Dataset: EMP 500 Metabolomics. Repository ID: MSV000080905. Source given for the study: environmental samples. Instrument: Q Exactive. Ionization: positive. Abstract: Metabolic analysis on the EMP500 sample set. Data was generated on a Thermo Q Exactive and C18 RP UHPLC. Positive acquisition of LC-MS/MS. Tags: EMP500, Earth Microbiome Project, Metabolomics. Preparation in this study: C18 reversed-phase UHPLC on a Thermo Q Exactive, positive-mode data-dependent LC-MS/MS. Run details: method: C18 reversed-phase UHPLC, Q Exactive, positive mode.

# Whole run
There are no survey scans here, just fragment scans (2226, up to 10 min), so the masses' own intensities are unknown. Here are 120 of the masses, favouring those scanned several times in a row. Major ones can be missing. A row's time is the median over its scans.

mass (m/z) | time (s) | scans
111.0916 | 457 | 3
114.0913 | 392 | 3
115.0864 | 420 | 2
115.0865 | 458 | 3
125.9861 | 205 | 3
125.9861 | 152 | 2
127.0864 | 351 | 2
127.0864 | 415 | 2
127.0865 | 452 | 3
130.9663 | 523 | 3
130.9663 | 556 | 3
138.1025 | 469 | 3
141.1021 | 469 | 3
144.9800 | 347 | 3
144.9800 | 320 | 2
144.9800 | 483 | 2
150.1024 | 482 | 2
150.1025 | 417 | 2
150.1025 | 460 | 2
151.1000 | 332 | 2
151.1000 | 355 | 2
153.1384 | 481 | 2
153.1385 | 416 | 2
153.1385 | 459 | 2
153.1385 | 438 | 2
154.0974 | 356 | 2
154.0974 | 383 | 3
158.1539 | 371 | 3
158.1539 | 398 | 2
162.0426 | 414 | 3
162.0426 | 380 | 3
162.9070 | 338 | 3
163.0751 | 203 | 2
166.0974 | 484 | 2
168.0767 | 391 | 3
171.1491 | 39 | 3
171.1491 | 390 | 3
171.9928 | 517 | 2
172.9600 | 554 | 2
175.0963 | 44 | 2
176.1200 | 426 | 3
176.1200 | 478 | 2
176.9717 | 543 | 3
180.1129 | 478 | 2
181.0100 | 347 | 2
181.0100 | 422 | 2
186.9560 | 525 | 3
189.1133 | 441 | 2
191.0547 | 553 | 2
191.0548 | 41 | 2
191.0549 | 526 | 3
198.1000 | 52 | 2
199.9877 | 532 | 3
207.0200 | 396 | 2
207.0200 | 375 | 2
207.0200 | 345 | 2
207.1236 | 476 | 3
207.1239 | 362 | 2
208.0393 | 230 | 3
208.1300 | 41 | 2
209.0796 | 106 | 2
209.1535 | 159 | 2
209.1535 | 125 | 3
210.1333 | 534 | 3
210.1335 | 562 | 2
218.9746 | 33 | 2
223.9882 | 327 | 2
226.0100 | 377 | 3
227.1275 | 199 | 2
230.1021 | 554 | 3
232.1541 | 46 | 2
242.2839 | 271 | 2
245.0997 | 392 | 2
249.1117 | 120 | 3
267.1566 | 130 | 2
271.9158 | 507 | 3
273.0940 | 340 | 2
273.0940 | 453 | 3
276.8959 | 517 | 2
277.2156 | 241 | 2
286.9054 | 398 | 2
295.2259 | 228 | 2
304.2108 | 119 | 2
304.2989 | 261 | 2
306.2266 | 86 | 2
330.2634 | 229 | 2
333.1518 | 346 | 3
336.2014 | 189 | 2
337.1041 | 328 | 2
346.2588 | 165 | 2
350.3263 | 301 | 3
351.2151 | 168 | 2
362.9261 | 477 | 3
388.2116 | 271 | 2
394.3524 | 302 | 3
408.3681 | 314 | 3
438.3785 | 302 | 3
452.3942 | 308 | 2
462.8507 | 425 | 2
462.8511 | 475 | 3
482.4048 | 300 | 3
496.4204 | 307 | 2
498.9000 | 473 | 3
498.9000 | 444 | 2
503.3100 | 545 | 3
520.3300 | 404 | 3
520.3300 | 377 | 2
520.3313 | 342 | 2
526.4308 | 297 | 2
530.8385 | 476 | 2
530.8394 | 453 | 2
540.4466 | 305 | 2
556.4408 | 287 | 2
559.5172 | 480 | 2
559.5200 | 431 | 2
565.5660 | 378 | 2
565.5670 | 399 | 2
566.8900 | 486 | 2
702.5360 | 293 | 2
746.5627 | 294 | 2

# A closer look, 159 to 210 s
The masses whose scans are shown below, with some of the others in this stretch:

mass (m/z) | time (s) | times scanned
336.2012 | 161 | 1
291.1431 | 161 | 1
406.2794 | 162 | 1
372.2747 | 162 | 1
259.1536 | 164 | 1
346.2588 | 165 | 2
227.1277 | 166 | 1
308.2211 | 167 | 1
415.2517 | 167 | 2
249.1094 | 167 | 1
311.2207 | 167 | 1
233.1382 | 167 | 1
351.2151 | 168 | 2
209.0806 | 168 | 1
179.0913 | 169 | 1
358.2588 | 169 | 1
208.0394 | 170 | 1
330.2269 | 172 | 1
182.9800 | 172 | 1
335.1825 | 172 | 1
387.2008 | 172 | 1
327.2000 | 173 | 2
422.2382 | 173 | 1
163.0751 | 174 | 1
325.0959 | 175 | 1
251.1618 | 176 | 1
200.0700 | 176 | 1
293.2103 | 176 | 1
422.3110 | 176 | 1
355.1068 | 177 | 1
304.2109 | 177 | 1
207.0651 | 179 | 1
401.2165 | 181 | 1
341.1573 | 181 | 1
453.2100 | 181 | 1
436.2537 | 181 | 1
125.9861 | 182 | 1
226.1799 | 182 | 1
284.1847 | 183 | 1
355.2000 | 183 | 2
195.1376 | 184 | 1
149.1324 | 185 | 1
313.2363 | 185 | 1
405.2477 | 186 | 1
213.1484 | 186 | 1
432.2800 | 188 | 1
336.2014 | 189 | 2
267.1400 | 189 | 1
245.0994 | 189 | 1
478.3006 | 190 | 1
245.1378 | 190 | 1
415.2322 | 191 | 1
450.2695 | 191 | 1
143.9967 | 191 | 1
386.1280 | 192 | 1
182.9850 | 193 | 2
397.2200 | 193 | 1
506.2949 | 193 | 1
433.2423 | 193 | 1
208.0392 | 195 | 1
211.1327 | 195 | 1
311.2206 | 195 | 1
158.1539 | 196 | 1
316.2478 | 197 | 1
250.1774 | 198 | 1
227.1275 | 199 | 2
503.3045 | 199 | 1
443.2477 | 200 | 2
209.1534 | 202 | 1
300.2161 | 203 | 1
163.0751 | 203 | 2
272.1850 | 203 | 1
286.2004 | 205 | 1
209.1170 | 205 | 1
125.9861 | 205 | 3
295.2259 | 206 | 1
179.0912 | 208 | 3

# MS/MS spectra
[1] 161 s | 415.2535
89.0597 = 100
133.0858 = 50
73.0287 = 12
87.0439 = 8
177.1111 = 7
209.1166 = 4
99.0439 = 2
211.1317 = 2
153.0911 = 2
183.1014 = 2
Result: Tentatively Nonaethylene glycol, OCCOCCOCCOCCOCCOCCOCCOCCOCCO (C18H38O10, [M+H]+). Estimated probability 0.64. Likely class: Organooxygen compounds.
Peak formulas, by exact mass: 73.0287: C3H5O2+; 87.0439: C4H7O2+; 89.0597: C4H9O2+; 177.1111: C8H17O4+
Candidates for C18H38O10 [M+H]+, with the chance of each: 0.64 Nonaethylene glycol, OCCOCCOCCOCCOCCOCCOCCOCCOCCO; 0.36 other

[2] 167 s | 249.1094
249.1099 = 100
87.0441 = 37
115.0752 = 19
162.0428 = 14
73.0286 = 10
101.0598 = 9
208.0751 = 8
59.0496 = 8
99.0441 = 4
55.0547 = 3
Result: Tentative composition C12H18NaO4+. Estimated probability 0.76.
Peak formulas, by exact mass: 55.0547: C4H7+; 59.0496: C3H7O+; 73.0286: C3H5O2+; 87.0441: C4H7O2+; 99.0441: C5H7O2+; 101.0598: C5H9O2+; 115.0752: C6H11O2+; 249.1099: C12H18NaO4+ precursor
Candidates for C12H18O4 [M+Na]+, with the chance of each: 0.28 1,3-Butyleneglycol dimethacrylate, C=C(C)C(=O)OCCC(C)OC(=O)C(=C)C; 0.11 Dibutyl squarate, CCCCOc1c(OCCCC)c(=O)c1=O; 0.03 1,6-Bis(acryloyloxy)hexane, C=CC(=O)OCCCCCCOC(=O)C=C; 0.58 other

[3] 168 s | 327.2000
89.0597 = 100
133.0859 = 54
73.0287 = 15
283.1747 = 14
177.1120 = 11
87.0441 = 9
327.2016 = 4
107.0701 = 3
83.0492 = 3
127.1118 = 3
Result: [M+H]+ of C14H30O8, probably heptaethylene glycol, OCCOCCOCCOCCOCCOCCOCCO. Estimated probability 0.73. Likely class: Organooxygen compounds.
Peak formulas, by exact mass: 73.0287: C3H5O2+; 87.0441: C4H7O2+; 89.0597: C4H9O2+ (piece *CCOCCO); 177.1120: C8H17O4+ (piece *CCOCCOCCOCCO); 283.1747: C12H27O7+ (C2H4O lost); 327.2016: C14H31O8+ precursor
Candidates for C14H30O8 [M+H]+, with the chance of each: 0.73 heptaethylene glycol, OCCOCCOCCOCCOCCOCCOCCO; 0.27 other

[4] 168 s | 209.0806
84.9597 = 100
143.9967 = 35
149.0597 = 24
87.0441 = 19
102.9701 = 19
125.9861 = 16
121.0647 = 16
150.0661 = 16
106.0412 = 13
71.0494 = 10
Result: Composition C11H13O4+; not identified further. This scan alone may not settle the call. Some main peaks are unassigned, so the spectrum may be mixed.

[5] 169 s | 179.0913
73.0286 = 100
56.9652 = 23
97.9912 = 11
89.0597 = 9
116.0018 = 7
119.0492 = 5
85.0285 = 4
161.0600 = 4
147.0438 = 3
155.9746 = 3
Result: Tentative composition C7H15O5+. Estimated probability 0.63.
Peak formulas, by exact mass: 73.0286: C3H5O2+; 85.0285: C4H5O2+; 89.0597: C4H9O2+ (C3H6O3 lost)
Candidates for C7H14O5 [M+H]+, with the chance of each: 0.40 2-[2-(2-hydroxyethoxy)ethoxy]ethyl formate, O=COCCOCCOCCO; 0.60 other

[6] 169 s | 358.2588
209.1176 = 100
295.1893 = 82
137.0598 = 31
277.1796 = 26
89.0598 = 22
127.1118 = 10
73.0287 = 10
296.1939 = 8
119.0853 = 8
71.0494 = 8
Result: C19H36NO5+; most likely C19H32O5 as [M+NH4]+. No structure assigned. This scan alone may not settle the call. Estimated probability 0.73.
Peak formulas, by exact mass: 71.0494: C4H7O+; 73.0287: C3H5O2+; 119.0853: C9H11+; 127.1118: C8H15O+; 137.0598: C8H9O2+; 277.1796: C17H25O3+; 295.1893: C17H27O4+

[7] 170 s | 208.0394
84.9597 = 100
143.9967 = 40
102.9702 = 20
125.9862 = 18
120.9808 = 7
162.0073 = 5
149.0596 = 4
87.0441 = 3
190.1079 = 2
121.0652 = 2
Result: Probably not a sample metabolite as such: calcium adduct ion, CaC7H10N3O2+. Estimated probability 0.80.

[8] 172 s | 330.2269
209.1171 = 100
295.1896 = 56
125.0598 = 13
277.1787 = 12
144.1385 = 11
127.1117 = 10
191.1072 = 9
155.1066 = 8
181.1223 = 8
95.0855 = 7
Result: C17H32NO5+; most likely C17H28O5 as [M+NH4]+. No structure assigned. Estimated probability 0.97.
Peak formulas, by exact mass: 95.0855: C7H11+; 125.0598: C7H9O2+; 127.1117: C8H15O+; 155.1066: C9H15O2+; 181.1223: C11H17O2+; 277.1787: C17H25O3+ (2 H2O + NH3 lost); 295.1896: C17H27O4+ (H2O + NH3 lost)

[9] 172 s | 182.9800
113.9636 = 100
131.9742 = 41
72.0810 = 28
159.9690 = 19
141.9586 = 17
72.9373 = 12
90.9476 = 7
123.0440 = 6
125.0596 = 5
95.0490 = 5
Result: Reads as inorganic or metal-containing ion. Estimated probability 0.80.

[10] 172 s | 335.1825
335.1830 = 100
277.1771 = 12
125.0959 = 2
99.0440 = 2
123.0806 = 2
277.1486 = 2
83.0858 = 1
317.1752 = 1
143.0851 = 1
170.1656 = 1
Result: Elutes with scan 8, and the two masses fit one molecule, C17H28O5, as [M+NH4]+ there and [M+Na]+ here. The ion is then C17H28NaO5+.
Peak formulas, by exact mass: 83.0858: C6H11+; 99.0440: C5H7O2+; 123.0806: C8H11O+; 125.0959: C8H13O+; 143.0851: C11H11+; 277.1771: C15H26NaO3+ (C2H2O2 lost); 335.1830: C17H28NaO5+ precursor

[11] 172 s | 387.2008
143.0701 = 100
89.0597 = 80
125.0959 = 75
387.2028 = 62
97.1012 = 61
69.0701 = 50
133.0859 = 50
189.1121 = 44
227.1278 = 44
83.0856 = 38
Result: Tentative composition C19H31O8+. Another ion of the same compound would help confirm this. Estimated probability 0.81.
Peak formulas, by exact mass: 69.0701: C5H9+; 83.0856: C6H11+; 89.0597: C4H9O2+; 97.1012: C7H13+; 125.0959: C8H13O+; 143.0701: C7H11O3+; 189.1121: C9H17O4+; 227.1278: C12H19O4+; 387.2028: C19H31O8+ precursor

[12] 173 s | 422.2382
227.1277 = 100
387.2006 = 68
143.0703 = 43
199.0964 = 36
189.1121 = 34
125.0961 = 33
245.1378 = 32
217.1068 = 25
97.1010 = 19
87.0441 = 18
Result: Tentative composition C19H36NO9+.
Peak formulas, by exact mass: 87.0441: C4H7O2+; 97.1010: C7H13+; 125.0961: C8H13O+; 143.0703: C7H11O3+; 189.1121: C9H17O4+; 199.0964: C10H15O4+; 217.1068: C10H17O5+; 227.1277: C12H19O4+; 245.1378: C12H21O5+; 387.2006: C19H31O8+ (H2O + NH3 lost)

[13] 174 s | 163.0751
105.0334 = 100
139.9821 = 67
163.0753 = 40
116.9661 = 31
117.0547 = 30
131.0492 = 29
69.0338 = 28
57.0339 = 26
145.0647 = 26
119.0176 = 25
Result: C10H11O2+; most likely C10H10O2 as [M+H]+. No structure assigned. Estimated probability 0.90.
Peak formulas, by exact mass: 57.0339: C3H5O+; 69.0338: C4H5O+ (C6H6O lost); 105.0334: C7H5O+ (C3H6O lost); 131.0492: C9H7O+ (CH4O lost); 145.0647: C10H9O+ (H2O lost); 163.0753: C10H11O2+ precursor
Candidates for C10H10O2 [M+H]+, with the chance of each: 0.33 Benzoylacetone, CC(=O)CC(=O)c1ccccc1; 0.07 Allyl benzoate, C=CCOC(=O)c1ccccc1; 0.60 other

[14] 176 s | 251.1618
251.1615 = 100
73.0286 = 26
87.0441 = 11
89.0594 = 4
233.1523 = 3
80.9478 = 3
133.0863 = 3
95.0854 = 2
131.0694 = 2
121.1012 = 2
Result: Tentative composition C13H24NaO3+. This scan alone may not settle the call. Estimated probability 0.76.
Peak formulas, by exact mass: 73.0286: C3H5O2+; 87.0441: C4H7O2+; 95.0854: C7H11+; 121.1012: C9H13+; 131.0694: C6H11O3+; 233.1523: C13H22NaO2+ (H2O lost); 251.1615: C13H24NaO3+ precursor

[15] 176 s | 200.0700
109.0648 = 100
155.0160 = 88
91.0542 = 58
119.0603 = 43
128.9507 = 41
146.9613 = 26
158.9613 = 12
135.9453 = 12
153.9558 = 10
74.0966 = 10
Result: Tentative composition C12H10NO2+. Another ion of the same compound would help confirm this. Some main peaks are unassigned, so the spectrum may be mixed.

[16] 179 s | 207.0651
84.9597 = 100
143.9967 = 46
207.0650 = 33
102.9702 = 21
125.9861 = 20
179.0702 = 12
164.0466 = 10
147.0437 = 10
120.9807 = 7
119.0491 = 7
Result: Probably not a sample metabolite as such: calcium adduct ion, CaC5H15N2O4+. Estimated probability 0.87.

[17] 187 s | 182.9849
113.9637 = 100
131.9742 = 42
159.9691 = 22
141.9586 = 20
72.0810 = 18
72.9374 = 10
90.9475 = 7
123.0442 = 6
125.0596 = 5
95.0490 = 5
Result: Reads as inorganic or metal-containing ion. Estimated probability 0.80.

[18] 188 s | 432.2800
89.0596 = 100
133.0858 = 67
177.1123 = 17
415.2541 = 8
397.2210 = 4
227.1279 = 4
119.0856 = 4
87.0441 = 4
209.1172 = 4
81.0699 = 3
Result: [M+NH4]+ of C18H38O10, probably Nonaethylene glycol, OCCOCCOCCOCCOCCOCCOCCOCCOCCO. Estimated probability 0.85.
Peak formulas, by exact mass: 89.0596: C4H9O2+ (piece *CCOCCO); 119.0856: C9H11+; 177.1123: C8H17O4+ (piece *CCOCCOCCOCCO); 227.1279: C12H19O4+; 415.2541: C18H39O10+ (NH3 lost)
Candidates for C18H38O10 [M+NH4]+, with the chance of each: 0.85 Nonaethylene glycol, OCCOCCOCCOCCOCCOCCOCCOCCOCCO; 0.15 other

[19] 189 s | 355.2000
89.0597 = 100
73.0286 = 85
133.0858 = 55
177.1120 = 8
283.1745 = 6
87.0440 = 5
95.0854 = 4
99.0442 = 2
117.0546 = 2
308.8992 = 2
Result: Small ions: 89.0597 C4H9O2+, 73.0286 C3H5O2+. No formula scored well. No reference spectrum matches.

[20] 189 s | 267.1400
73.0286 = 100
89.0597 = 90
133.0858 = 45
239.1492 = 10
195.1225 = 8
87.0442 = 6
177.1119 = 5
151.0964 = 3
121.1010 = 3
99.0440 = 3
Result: Small ions: 89.0597 C4H9O2+, 87.0442 C4H7O2+, 73.0286 C3H5O2+. No formula scored well. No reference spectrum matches.

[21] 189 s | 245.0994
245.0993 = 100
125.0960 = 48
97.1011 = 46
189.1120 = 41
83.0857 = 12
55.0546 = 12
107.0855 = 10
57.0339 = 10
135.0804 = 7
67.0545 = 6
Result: Tentative composition C9H18NaO6+. Another ion of the same compound would help confirm this. Estimated probability 0.70.
Peak formulas, by exact mass: 55.0546: C4H7+; 57.0339: C3H5O+; 67.0545: C5H7+; 83.0857: C6H11+; 97.1011: C7H13+; 107.0855: C8H11+; 125.0960: C8H13O+; 245.0993: C9H18NaO6+ precursor

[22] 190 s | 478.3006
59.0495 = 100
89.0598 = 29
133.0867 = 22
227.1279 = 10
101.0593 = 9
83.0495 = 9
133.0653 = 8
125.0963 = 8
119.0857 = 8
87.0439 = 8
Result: Tentative composition C23H44NO9+. The call may need more than this one scan. Estimated probability 0.57.
Peak formulas, by exact mass: 59.0495: C3H7O+; 83.0495: C5H7O+; 87.0439: C4H7O2+; 89.0598: C4H9O2+; 101.0593: C5H9O2+; 119.0857: C9H11+; 125.0963: C8H13O+; 133.0653: C9H9O+; 227.1279: C12H19O4+

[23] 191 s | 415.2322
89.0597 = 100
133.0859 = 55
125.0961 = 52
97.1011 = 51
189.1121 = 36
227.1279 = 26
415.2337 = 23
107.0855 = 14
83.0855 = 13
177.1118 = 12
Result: Composition C21H35O8+; not identified further. This scan alone may not settle the call. Estimated probability 0.92.
Peak formulas, by exact mass: 83.0855: C6H11+; 89.0597: C4H9O2+; 97.1011: C7H13+; 107.0855: C8H11+; 125.0961: C8H13O+; 177.1118: C8H17O4+; 189.1121: C9H17O4+; 227.1279: C12H19O4+; 415.2337: C21H35O8+ precursor

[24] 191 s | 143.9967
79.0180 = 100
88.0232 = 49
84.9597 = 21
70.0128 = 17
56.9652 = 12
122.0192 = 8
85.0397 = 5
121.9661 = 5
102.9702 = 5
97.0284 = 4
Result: Small ions: 79.0180 C5H3O+. No formula scored well. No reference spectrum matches.

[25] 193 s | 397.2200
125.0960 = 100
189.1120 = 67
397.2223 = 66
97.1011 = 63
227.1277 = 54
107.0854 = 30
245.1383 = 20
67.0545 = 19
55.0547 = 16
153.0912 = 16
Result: C21H33O7+; most likely C21H32O7 as [M+H]+. No structure assigned. Another ion of the same compound would help confirm this. Estimated probability 0.85.
Peak formulas, by exact mass: 55.0547: C4H7+; 67.0545: C5H7+; 97.1011: C7H13+; 107.0854: C8H11+; 125.0960: C8H13O+; 153.0912: C9H13O2+; 189.1120: C9H17O4+; 227.1277: C12H19O4+; 245.1383: C12H21O5+; 397.2223: C21H33O7+ precursor

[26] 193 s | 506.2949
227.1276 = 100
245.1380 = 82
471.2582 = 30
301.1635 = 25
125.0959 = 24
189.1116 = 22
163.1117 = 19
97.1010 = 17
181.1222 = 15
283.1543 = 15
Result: Tentative composition C24H44NO10+. Estimated probability 0.88.
Peak formulas, by exact mass: 97.1010: C7H13+; 125.0959: C8H13O+; 163.1117: C11H15O+; 181.1222: C11H17O2+; 189.1116: C9H17O4+; 227.1276: C12H19O4+; 245.1380: C12H21O5+; 283.1543: C15H23O5+; 301.1635: C15H25O6+; 471.2582: C24H39O9+ (H2O + NH3 lost)

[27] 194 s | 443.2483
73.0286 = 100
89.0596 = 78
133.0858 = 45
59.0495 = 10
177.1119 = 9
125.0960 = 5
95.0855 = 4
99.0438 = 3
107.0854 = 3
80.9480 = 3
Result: C19H39O11+; most likely C19H38O11 as [M+H]+. No structure assigned. Estimated probability 0.75.
Peak formulas, by exact mass: 59.0495: C3H7O+; 73.0286: C3H5O2+; 89.0596: C4H9O2+; 95.0855: C7H11+; 125.0960: C8H13O+; 177.1119: C8H17O4+
Candidates for C19H38O11 [M+H]+, with the chance of each: 0.17 O=COCCOCCOCCOCCOCCOCCOCCOCCOCCO (in silico); 0.05 O=C(O)CCOCCOCCOCCOCCOCCOCCOCCOCCO; 0.78 other

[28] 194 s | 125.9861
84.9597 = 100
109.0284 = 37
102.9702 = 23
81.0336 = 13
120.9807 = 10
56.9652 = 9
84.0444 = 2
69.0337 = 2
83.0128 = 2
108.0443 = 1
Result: Probably not a sample metabolite as such: calcium adduct ion, CaC3H4NO2+. Estimated probability 0.65.

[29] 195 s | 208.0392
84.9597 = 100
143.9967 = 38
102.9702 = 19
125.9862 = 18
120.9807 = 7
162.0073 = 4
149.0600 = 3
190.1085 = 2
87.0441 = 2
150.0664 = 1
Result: Probably not a sample metabolite as such: calcium adduct ion, CaC7H10N3O2+. Estimated probability 0.80.

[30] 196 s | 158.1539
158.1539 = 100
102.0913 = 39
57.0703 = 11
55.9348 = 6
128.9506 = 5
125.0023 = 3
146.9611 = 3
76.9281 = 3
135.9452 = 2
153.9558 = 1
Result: C9H20NO+; most likely C9H19NO as [M+H]+. No structure assigned. Estimated probability 0.88.
Peak formulas, by exact mass: 57.0703: C4H9+; 102.0913: C5H12NO+ (C4H8 lost); 158.1539: C9H20NO+ precursor
Candidates for C9H19NO [M+H]+, with the chance of each: 0.06 3-methyl-N-(2-methylpropyl)butanamide, CC(C)CNC(=O)CC(C)C; 0.06 N-(2-methylpropyl)pentanamide, CCCCC(=O)NCC(C)C; 0.05 N,N-dibutylformamide, CCCCN(C=O)CCCC; 0.83 other

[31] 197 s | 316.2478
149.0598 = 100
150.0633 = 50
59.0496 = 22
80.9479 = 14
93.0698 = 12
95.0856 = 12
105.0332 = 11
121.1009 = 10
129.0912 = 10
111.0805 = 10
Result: Tentative composition C17H34NO4+. Estimated probability 0.65.
Peak formulas, by exact mass: 59.0496: C3H7O+; 93.0698: C7H9+; 95.0856: C7H11+; 105.0332: C7H5O+; 111.0805: C7H11O+; 121.1009: C9H13+; 129.0912: C7H13O2+; 149.0598: C9H9O2+

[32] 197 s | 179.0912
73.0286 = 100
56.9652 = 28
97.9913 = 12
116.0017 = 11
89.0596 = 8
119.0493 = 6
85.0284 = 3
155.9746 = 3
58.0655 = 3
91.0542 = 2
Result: Tentative composition C7H15O5+. Estimated probability 0.63.
Peak formulas, by exact mass: 73.0286: C3H5O2+; 89.0596: C4H9O2+ (C3H6O3 lost)
Candidates for C7H14O5 [M+H]+, with the chance of each: 0.40 2-[2-(2-hydroxyethoxy)ethoxy]ethyl formate, O=COCCOCCOCCO; 0.60 other

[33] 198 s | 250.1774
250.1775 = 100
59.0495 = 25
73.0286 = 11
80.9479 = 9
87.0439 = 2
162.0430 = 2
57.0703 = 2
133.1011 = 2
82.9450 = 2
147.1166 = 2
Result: [M+Na]+ of C13H25NO2; a weak lead is 13-aminotridec-8-enoic acid, NCCCCC=CCCCCCCC(=O)O or something close to it. Estimated probability 0.61. Likely class: Fatty Acyls. Another ion of the same compound would help confirm this.
Peak formulas, by exact mass: 57.0703: C4H9+; 59.0495: C3H7O+; 73.0286: C3H5O2+; 87.0439: C4H7O2+; 147.1166: C11H15+; 250.1775: C13H25NNaO2+ precursor

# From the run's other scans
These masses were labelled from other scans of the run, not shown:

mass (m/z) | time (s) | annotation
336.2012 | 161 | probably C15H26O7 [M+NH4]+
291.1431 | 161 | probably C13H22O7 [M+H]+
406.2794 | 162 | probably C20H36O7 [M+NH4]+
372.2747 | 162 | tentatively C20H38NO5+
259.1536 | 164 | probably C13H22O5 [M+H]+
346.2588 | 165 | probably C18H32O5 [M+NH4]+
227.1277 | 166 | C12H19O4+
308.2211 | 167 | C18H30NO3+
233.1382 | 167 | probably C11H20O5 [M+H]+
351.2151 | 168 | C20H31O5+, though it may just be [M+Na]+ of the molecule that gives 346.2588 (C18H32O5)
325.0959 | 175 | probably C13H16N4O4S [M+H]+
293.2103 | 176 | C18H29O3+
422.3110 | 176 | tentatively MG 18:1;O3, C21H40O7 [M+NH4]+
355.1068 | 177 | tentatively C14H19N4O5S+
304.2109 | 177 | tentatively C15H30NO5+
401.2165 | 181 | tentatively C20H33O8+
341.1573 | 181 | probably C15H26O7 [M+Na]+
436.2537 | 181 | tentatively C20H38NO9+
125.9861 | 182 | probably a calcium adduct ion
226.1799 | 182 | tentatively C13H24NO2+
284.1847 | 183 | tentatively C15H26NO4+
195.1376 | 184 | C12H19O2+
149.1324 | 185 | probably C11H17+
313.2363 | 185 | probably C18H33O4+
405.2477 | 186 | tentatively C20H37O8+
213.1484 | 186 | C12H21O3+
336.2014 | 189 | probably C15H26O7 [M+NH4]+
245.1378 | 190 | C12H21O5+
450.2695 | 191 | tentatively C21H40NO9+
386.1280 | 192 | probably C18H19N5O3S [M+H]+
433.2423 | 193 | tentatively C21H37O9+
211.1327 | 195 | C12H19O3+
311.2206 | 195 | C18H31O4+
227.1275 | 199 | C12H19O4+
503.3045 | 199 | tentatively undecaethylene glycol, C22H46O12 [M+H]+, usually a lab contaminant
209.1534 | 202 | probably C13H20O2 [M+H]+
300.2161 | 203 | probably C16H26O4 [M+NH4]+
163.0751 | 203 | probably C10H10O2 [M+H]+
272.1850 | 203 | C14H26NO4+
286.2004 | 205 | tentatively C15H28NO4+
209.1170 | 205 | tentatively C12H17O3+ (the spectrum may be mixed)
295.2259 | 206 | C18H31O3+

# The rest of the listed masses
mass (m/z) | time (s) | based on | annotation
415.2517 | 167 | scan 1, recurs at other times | tentatively Nonaethylene glycol, C18H38O10 [M+H]+, usually a lab contaminant (perhaps background, or a peak's tail)
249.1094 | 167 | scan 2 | tentatively C12H18NaO4+
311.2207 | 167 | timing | probably [M+H-H2O]+ of the molecule that gives 346.2588 (C18H32O5)
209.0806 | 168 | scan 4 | probably C11H13O4+ (the spectrum may be mixed)
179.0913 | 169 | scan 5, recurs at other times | tentatively C7H15O5+ (perhaps background, or a peak's tail)
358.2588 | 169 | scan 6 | probably C19H32O5 [M+NH4]+
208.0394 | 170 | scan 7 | probably a calcium adduct ion
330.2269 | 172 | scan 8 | probably C17H28O5 [M+NH4]+
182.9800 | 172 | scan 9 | probably an inorganic or metal-containing ion
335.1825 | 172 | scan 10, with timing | probably [M+Na]+ of the molecule that gives 330.2269 (C17H28O5)
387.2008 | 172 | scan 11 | tentatively C19H31O8+
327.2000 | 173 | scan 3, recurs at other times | likely heptaethylene glycol, C14H30O8 [M+H]+, usually a lab contaminant (perhaps background, or a peak's tail)
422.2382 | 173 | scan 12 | tentatively C19H36NO9+
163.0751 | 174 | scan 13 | probably C10H10O2 [M+H]+
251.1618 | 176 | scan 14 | tentatively C13H24NaO3+
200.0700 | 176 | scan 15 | tentatively C12H10NO2+ (the spectrum may be mixed)
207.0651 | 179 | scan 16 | probably a calcium adduct ion
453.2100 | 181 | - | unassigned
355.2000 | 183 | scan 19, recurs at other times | unassigned (perhaps background, or a peak's tail)
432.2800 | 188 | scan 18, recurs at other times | likely Nonaethylene glycol, C18H38O10 [M+NH4]+, usually a lab contaminant (perhaps background, or a peak's tail)
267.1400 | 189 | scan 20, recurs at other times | unassigned (perhaps background, or a peak's tail)
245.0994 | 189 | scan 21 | tentatively C9H18NaO6+
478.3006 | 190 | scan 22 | tentatively C23H44NO9+
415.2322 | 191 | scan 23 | probably C21H35O8+
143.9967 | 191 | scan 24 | unassigned
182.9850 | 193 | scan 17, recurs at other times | probably an inorganic or metal-containing ion (perhaps background, or a peak's tail)
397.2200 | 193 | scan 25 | probably C21H32O7 [M+H]+
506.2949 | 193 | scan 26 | tentatively C24H44NO10+
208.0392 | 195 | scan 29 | probably a calcium adduct ion
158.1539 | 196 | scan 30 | probably C9H19NO [M+H]+
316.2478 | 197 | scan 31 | tentatively C17H34NO4+
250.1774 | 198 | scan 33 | tentatively 13-aminotridec-8-enoic acid or an isomer, C13H25NO2 [M+Na]+
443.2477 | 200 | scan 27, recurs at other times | probably C19H38O11 [M+H]+ (perhaps background, or a peak's tail)
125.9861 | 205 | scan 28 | probably a calcium adduct ion
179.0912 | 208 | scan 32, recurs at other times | tentatively C7H15O5+ (perhaps background, or a peak's tail)

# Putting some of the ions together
- At 165 s, 2 masses probably come from one molecule, C18H32O5: 346.2588 [M+NH4]+ and 311.2207 [M+H-H2O]+.
- At 172 s, 2 masses probably come from one molecule, C17H28O5: 330.2269 [M+NH4]+ and 335.1825 [M+Na]+.